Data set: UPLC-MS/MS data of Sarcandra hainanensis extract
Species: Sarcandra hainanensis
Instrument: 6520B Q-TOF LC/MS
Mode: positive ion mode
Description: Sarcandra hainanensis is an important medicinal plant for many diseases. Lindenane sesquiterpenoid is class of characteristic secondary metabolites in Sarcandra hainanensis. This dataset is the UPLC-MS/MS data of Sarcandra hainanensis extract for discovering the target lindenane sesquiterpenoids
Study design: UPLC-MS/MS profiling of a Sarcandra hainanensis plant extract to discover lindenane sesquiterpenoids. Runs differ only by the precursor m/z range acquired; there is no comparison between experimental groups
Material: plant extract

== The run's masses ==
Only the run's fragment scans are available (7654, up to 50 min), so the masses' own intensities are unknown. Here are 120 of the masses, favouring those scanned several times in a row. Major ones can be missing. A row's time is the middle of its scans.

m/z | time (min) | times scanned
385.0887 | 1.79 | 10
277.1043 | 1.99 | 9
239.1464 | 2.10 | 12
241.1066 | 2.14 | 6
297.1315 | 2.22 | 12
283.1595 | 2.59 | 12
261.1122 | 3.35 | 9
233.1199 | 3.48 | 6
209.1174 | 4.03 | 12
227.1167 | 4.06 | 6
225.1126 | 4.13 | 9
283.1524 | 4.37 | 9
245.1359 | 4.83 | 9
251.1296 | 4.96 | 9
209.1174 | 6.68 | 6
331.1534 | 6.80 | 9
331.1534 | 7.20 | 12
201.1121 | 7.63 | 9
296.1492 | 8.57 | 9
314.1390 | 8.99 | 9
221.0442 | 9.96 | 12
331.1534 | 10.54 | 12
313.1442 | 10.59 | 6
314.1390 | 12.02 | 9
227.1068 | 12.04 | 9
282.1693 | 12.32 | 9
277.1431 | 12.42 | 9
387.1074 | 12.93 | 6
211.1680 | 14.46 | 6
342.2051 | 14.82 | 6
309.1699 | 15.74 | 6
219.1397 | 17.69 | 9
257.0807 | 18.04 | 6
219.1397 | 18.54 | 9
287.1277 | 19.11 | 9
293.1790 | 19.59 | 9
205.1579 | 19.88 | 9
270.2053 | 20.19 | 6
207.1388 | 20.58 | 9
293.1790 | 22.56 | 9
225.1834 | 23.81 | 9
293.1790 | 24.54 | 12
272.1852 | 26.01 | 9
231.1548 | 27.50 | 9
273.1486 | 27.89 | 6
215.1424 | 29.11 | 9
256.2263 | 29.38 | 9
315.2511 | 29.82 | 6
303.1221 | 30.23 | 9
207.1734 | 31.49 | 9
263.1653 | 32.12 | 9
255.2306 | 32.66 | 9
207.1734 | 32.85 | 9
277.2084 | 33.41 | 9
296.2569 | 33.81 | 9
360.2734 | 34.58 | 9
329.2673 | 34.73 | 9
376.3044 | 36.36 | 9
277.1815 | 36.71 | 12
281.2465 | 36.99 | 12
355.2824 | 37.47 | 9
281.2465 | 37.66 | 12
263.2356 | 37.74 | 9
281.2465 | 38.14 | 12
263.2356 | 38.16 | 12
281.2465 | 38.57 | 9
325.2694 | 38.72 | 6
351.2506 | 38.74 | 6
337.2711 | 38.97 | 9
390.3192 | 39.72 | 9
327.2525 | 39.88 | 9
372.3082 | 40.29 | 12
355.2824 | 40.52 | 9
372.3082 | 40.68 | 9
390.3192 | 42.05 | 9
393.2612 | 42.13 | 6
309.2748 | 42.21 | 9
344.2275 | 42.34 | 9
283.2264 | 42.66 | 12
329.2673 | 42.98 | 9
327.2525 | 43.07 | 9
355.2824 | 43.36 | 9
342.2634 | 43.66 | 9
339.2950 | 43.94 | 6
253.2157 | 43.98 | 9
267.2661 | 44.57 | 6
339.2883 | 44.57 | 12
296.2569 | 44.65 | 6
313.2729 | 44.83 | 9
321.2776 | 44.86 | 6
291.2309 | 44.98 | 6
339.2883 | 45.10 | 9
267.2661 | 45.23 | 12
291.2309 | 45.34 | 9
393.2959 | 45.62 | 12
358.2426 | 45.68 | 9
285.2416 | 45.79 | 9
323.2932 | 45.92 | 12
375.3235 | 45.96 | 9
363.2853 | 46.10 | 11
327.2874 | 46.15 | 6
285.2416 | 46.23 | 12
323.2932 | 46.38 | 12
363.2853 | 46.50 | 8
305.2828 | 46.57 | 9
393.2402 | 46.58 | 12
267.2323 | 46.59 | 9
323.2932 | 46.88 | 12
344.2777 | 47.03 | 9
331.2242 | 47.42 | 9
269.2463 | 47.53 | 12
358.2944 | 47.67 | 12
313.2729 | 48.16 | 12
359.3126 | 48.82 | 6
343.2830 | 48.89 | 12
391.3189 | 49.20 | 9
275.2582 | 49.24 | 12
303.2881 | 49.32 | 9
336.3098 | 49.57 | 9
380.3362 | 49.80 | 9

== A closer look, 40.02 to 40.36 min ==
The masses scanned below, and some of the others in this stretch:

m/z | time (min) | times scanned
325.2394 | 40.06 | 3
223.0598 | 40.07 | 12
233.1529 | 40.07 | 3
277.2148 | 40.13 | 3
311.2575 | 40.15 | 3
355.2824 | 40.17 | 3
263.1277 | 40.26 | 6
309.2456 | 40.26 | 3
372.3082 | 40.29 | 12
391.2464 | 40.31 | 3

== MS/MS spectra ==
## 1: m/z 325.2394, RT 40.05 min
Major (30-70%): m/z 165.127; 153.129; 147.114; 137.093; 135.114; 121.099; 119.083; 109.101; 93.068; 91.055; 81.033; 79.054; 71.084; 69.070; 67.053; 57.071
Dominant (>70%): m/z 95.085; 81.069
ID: By mass alone: 109.101 C8H13+, 95.085 C7H11+, 91.055 C7H7+, 79.054 C6H7+, 71.084 C5H11+, 69.070 C5H9+, 57.071 C4H9+. Often a marker: 91.055 (benzyl or tropylium); isomers are possible.

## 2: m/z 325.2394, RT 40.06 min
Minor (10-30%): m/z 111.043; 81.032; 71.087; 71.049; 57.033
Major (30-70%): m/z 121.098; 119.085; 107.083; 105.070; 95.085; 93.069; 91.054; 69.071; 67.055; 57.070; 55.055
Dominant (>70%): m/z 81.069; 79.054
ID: By mass alone: 119.085 C9H11+, 105.070 C8H9+, 91.054 C7H7+, 79.054 C6H7+, 69.071 C5H9+, 67.055 C5H7+, 57.070 C4H9+, 57.033 C3H5O+, 55.055 C4H7+. Often a marker: 91.054 (benzyl or tropylium); isomers are possible.

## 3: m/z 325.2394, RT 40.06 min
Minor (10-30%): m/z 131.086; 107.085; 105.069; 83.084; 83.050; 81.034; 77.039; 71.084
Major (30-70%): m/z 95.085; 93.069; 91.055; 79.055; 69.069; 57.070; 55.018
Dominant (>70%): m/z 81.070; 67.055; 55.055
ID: By mass alone: 107.085 C8H11+, 95.085 C7H11+, 83.084 C6H11+, 83.050 C5H7O+, 81.070 C6H9+, 71.084 C5H11+, 69.069 C5H9+, 67.055 C5H7+, 57.070 C4H9+, 55.055 C4H7+, 55.018 C3H3O+.

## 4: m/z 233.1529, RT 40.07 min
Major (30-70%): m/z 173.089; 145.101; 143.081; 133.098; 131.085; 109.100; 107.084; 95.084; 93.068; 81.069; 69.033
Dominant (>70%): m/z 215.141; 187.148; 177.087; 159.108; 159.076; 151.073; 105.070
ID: Ion formula C15H21O2+; adduct and structure open.

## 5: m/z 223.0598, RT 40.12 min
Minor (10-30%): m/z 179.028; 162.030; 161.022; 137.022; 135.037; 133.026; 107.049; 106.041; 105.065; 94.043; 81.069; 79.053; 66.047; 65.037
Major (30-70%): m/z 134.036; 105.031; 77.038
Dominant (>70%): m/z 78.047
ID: [M+H]+ of C11H10O5. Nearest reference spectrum Isofraxidin, COc1cc2ccc(=O)oc2c(OC)c1O; the fit is partial, so an isomer is as likely. Could also be Fraxidin (COc1cc2ccc(=O)oc2c(O)c1OC). Class: Phenylpropanoids and polyketides / Coumarins and derivatives.
Peaks: 161.022 C9H5O3+ loss of C2H6O2; 137.022 C7H5O3+ loss of C4H6O2; 133.026 C8H5O2+ loss of C3H6O3; 107.049 C7H7O+; 77.038 C6H5+

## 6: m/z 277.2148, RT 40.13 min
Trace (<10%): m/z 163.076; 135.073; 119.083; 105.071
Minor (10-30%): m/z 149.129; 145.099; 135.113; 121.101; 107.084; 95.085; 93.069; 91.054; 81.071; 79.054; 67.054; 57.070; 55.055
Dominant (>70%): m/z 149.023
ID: Ion formula C18H29O2+; adduct and structure open. Confidence 1.00.
Peaks: 163.076 C10H11O2+; 107.084 C8H11+; 105.071 C8H9+; 95.085 C7H11+; 93.069 C7H9+; 91.054 C7H7+; 81.071 C6H9+; 79.054 C6H7+; 67.054 C5H7+; 57.070 C4H9+; 55.055 C4H7+

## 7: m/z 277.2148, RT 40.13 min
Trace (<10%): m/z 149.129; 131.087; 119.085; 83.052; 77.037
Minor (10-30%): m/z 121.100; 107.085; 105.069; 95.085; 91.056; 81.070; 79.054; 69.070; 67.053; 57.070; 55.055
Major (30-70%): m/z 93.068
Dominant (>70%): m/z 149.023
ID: Ion formula C18H29O2+; adduct and structure open. Confidence 0.99.
Peaks: 119.085 C9H11+; 107.085 C8H11+; 105.069 C8H9+; 95.085 C7H11+; 93.068 C7H9+; 81.070 C6H9+; 79.054 C6H7+; 77.037 C6H5+; 69.070 C5H9+; 67.053 C5H7+; 57.070 C4H9+; 55.055 C4H7+

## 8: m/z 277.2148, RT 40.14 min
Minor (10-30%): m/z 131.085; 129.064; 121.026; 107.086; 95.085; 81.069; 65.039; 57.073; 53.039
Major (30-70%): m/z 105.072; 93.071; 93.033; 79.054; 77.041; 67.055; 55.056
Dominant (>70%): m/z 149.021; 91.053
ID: Ion formula C18H29O2+; adduct and structure open. Confidence 1.00.
Peaks: 107.086 C8H11+; 95.085 C7H11+; 93.071 C7H9+; 93.033 C6H5O+; 91.053 C7H7+; 81.069 C6H9+; 79.054 C6H7+; 67.055 C5H7+; 65.039 C5H5+; 53.039 C4H5+

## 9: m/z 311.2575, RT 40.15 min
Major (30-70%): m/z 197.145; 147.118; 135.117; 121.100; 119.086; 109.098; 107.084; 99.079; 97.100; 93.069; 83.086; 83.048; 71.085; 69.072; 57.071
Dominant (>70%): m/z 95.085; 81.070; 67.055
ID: Ion formula C19H35O3+; adduct and structure open. Confidence 1.00. Class: Fatty Acyls.
Peaks: 135.117 C10H15+; 119.086 C9H11+; 107.084 C8H11+; 99.079 C6H11O+; 97.100 C7H13+; 95.085 C7H11+; 93.069 C7H9+; 83.086 C6H11+; 83.048 C5H7O+; 81.070 C6H9+; 71.085 C5H11+; 67.055 C5H7+

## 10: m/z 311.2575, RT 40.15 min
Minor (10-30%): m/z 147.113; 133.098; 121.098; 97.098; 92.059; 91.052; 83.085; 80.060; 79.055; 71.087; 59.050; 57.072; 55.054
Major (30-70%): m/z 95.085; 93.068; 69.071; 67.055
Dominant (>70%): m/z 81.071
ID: Ion formula C19H35O3+; adduct and structure open. This scan alone may not settle the call. Confidence 0.98.
Peaks: 95.085 C7H11+; 93.068 C7H9+; 83.085 C6H11+; 79.055 C6H7+; 69.071 C5H9+; 67.055 C5H7+; 59.050 C3H7O+; 55.054 C4H7+

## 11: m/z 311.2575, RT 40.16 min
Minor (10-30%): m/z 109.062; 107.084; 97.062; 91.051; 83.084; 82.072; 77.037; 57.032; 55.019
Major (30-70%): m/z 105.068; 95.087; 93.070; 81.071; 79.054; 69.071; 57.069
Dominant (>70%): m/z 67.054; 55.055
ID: A weak lead: FA 18:2;O methyl ester, C19H34O3, [M+H]+. Confidence 0.50.
Peaks: 107.084 C8H11+; 93.070 C7H9+; 83.084 C6H11+; 81.071 C6H9+; 79.054 C6H7+; 77.037 C6H5+; 69.071 C5H9+; 67.054 C5H7+; 57.069 C4H9+; 55.055 C4H7+; 55.019 C3H3O+

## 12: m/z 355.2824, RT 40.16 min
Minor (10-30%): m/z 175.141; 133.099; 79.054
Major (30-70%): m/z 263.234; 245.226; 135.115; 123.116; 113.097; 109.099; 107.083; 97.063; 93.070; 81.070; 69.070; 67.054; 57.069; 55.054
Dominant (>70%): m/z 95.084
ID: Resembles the [M+H]+ spectrum of MG 18:1 (m/z 357.2999); the precursor differs by -H2. That gives C21H38O4 ([M+H]+). Treat the relationship as a lead only.
Peaks: 263.234 C18H31O+ loss of C3H8O3; 245.226 C18H29+; 135.115 C10H15+; 123.116 C9H15+; 109.099 C8H13+; 97.063 C6H9O+; 95.084 C7H11+; 93.070 C7H9+; 81.070 C6H9+; 79.054 C6H7+; 69.070 C5H9+; 67.054 C5H7+; 57.069 C4H9+; 55.054 C4H7+

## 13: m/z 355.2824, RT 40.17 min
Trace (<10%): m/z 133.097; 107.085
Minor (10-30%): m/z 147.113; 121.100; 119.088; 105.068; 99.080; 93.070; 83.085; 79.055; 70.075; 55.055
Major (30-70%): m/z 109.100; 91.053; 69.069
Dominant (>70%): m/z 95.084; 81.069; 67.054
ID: Tentative: MG 18:2 (C21H38O4, [M+H]+). Double-bond position and branching are not determined. Class: monoacylglycerol.
Peaks: 109.100 C8H13+; 107.085 C8H11+; 99.080 C6H11O+; 95.084 C7H11+; 93.070 C7H9+; 91.053 C7H7+; 83.085 C6H11+; 81.069 C6H9+; 79.055 C6H7+; 69.069 C5H9+; 67.054 C5H7+; 55.055 C4H7+

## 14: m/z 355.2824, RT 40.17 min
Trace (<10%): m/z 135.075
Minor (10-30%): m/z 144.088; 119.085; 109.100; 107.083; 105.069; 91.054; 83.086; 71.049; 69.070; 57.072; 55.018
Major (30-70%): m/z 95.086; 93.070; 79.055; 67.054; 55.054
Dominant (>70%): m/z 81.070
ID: Tentative: MG 18:2 (C21H38O4, [M+H]+). Double-bond position and branching are not determined. Class: monoacylglycerol.
Peaks: 119.085 C9H11+; 109.100 C8H13+; 105.069 C8H9+; 95.086 C7H11+; 93.070 C7H9+; 91.054 C7H7+; 83.086 C6H11+; 81.070 C6H9+; 79.055 C6H7+; 71.049 C4H7O+; 69.070 C5H9+; 67.054 C5H7+; 55.054 C4H7+; 55.018 C3H3O+

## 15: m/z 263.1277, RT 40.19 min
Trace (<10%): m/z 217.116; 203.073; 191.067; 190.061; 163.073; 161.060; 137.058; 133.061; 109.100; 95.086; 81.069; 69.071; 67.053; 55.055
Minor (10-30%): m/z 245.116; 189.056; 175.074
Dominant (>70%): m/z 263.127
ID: Ion formula C15H19O4+; adduct and structure open. Confidence 0.90.
Peaks: 263.127 C15H19O4+ precursor; 245.116 C15H17O3+ loss of H2O; 191.067 C11H11O3+ loss of C4H8O; 175.074 C11H11O2+ loss of C4H8O2; 161.060 C10H9O2+; 137.058 C8H9O2+; 109.100 C8H13+; 95.086 C7H11+; 81.069 C6H9+; 69.071 C5H9+; 67.053 C5H7+; 55.055 C4H7+

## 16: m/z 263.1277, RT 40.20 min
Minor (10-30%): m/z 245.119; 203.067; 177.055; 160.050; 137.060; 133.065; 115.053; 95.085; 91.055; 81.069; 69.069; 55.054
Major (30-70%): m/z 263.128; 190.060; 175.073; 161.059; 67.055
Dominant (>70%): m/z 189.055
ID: Ion formula C15H19O4+; adduct and structure open. Confidence 1.00.
Peaks: 263.128 C15H19O4+ precursor; 189.055 C11H9O3+ loss of C4H10O; 177.055 C10H9O3+ loss of C5H10O; 161.059 C10H9O2+; 137.060 C8H9O2+; 133.065 C9H9O+; 115.053 C9H7+; 95.085 C7H11+; 81.069 C6H9+; 69.069 C5H9+; 67.055 C5H7+; 55.054 C4H7+

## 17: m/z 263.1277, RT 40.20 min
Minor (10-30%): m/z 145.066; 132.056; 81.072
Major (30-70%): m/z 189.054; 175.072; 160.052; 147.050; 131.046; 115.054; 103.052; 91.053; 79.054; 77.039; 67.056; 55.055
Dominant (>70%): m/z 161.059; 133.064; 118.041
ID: Ion formula probably C15H19O4+. This scan alone may not settle the call. Confidence 0.77.
Peaks: 189.054 C11H9O3+ loss of C4H10O; 161.059 C10H9O2+; 133.064 C9H9O+; 115.054 C9H7+; 91.053 C7H7+; 79.054 C6H7+; 77.039 C6H5+; 55.055 C4H7+

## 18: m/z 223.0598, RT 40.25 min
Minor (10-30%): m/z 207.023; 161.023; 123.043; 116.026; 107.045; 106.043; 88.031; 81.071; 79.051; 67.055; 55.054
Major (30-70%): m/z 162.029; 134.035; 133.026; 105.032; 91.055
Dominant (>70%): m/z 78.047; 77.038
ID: Likely Isofraxidin, COc1cc2ccc(=O)oc2c(OC)c1O or a close isomer (C11H10O5, [M+H]+). Confidence 0.81. Class: Coumarins and derivatives.
Peaks: 161.023 C9H5O3+ loss of C2H6O2; 123.043 C7H7O2+; 105.032 C7H5O+; 91.055 C7H7+; 77.038 C6H5+; 67.055 C5H7+; 55.054 C4H7+
Possible structures for C11H10O5 [M+H]+ (probability): Isofraxidin, COc1cc2ccc(=O)oc2c(OC)c1O, p=0.08; Fraxidin, COc1cc2ccc(=O)oc2c(O)c1OC, p=0.08; other, p=0.84

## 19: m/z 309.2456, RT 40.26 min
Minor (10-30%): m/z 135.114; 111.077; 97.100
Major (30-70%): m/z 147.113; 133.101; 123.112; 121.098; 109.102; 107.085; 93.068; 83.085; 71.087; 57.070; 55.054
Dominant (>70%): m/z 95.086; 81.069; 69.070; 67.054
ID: By mass alone: 109.102 C8H13+, 97.100 C7H13+, 95.086 C7H11+, 83.085 C6H11+, 81.069 C6H9+, 69.070 C5H9+, 67.054 C5H7+, 57.070 C4H9+, 55.054 C4H7+.

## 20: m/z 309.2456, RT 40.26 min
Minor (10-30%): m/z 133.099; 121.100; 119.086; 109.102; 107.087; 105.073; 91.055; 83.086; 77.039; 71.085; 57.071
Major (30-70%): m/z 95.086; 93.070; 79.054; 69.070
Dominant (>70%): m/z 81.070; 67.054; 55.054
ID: By mass alone: 119.086 C9H11+, 109.102 C8H13+, 95.086 C7H11+, 93.070 C7H9+, 83.086 C6H11+, 81.070 C6H9+, 79.054 C6H7+, 77.039 C6H5+, 71.085 C5H11+, 69.070 C5H9+, 67.054 C5H7+, 57.071 C4H9+, 55.054 C4H7+.

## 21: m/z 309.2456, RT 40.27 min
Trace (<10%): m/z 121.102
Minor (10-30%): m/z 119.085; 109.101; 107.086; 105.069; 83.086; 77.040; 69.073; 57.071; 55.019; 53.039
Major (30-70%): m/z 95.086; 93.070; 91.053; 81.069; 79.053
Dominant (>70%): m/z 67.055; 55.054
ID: By mass alone: 109.101 C8H13+, 107.086 C8H11+, 95.086 C7H11+, 93.070 C7H9+, 83.086 C6H11+, 67.055 C5H7+, 57.071 C4H9+, 55.054 C4H7+, 55.019 C3H3O+, 53.039 C4H5+.

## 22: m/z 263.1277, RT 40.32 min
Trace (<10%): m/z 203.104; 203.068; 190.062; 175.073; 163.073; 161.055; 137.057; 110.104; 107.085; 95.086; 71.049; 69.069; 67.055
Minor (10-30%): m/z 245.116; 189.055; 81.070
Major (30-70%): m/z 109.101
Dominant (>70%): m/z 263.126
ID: Ion formula C15H19O4+; adduct and structure open. Confidence 0.90.
Peaks: 263.126 C15H19O4+ precursor; 245.116 C15H17O3+ loss of H2O; 203.104 C13H15O2+ loss of C2H4O2; 203.068 C12H11O3+ loss of C3H8O; 189.055 C11H9O3+ loss of C4H10O; 175.073 C11H11O2+ loss of C4H8O2; 109.101 C8H13+; 107.085 C8H11+; 95.086 C7H11+; 81.070 C6H9+; 71.049 C4H7O+; 69.069 C5H9+; 67.055 C5H7+

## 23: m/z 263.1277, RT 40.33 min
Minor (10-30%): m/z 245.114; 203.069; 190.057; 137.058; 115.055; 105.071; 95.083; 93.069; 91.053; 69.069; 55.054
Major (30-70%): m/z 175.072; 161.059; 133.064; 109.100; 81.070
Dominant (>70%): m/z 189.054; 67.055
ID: Ion formula probably C15H19O4+. Confidence 0.81.
Peaks: 245.114 C15H17O3+ loss of H2O; 203.069 C12H11O3+ loss of C3H8O; 189.054 C11H9O3+ loss of C4H10O; 161.059 C10H9O2+; 137.058 C8H9O2+; 133.064 C9H9O+; 115.055 C9H7+; 109.100 C8H13+; 93.069 C7H9+; 91.053 C7H7+; 81.070 C6H9+; 69.069 C5H9+; 67.055 C5H7+; 55.054 C4H7+

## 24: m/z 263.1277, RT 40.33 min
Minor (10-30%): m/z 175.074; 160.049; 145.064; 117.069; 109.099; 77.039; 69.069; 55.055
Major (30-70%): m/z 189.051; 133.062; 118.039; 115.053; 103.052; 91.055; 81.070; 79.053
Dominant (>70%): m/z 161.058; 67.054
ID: Ion formula probably C15H19O4+. This scan alone may not settle the call. Confidence 0.79.
Peaks: 175.074 C11H11O2+ loss of C4H8O2; 161.058 C10H9O2+; 145.064 C10H9O+; 117.069 C9H9+; 115.053 C9H7+; 109.099 C8H13+; 91.055 C7H7+; 81.070 C6H9+; 79.053 C6H7+; 77.039 C6H5+; 69.069 C5H9+; 67.054 C5H7+; 55.055 C4H7+

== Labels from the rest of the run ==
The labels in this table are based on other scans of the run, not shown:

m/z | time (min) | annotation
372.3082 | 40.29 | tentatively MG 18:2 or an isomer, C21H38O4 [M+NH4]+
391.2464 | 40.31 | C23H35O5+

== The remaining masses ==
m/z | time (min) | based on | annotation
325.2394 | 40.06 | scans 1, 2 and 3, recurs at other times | not assigned (perhaps background, or a peak's tail)
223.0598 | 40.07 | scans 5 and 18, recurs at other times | likely Isofraxidin or an isomer, C11H10O5 [M+H]+ (perhaps background, or a peak's tail)
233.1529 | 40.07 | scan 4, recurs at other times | probably C15H21O2+ (perhaps background, or a peak's tail)
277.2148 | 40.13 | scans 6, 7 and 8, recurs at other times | C18H29O2+ (perhaps background, or a peak's tail)
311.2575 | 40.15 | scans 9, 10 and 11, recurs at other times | tentatively FA 18:2;O methyl ester, C19H34O3 [M+H]+ (perhaps background, or a peak's tail)
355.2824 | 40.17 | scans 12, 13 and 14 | tentatively MG 18:2 or an isomer, C21H38O4 [M+H]+
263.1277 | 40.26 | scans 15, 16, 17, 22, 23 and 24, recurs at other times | C15H19O4+ (perhaps background, or a peak's tail)
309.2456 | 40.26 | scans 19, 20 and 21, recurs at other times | not assigned (perhaps background, or a peak's tail)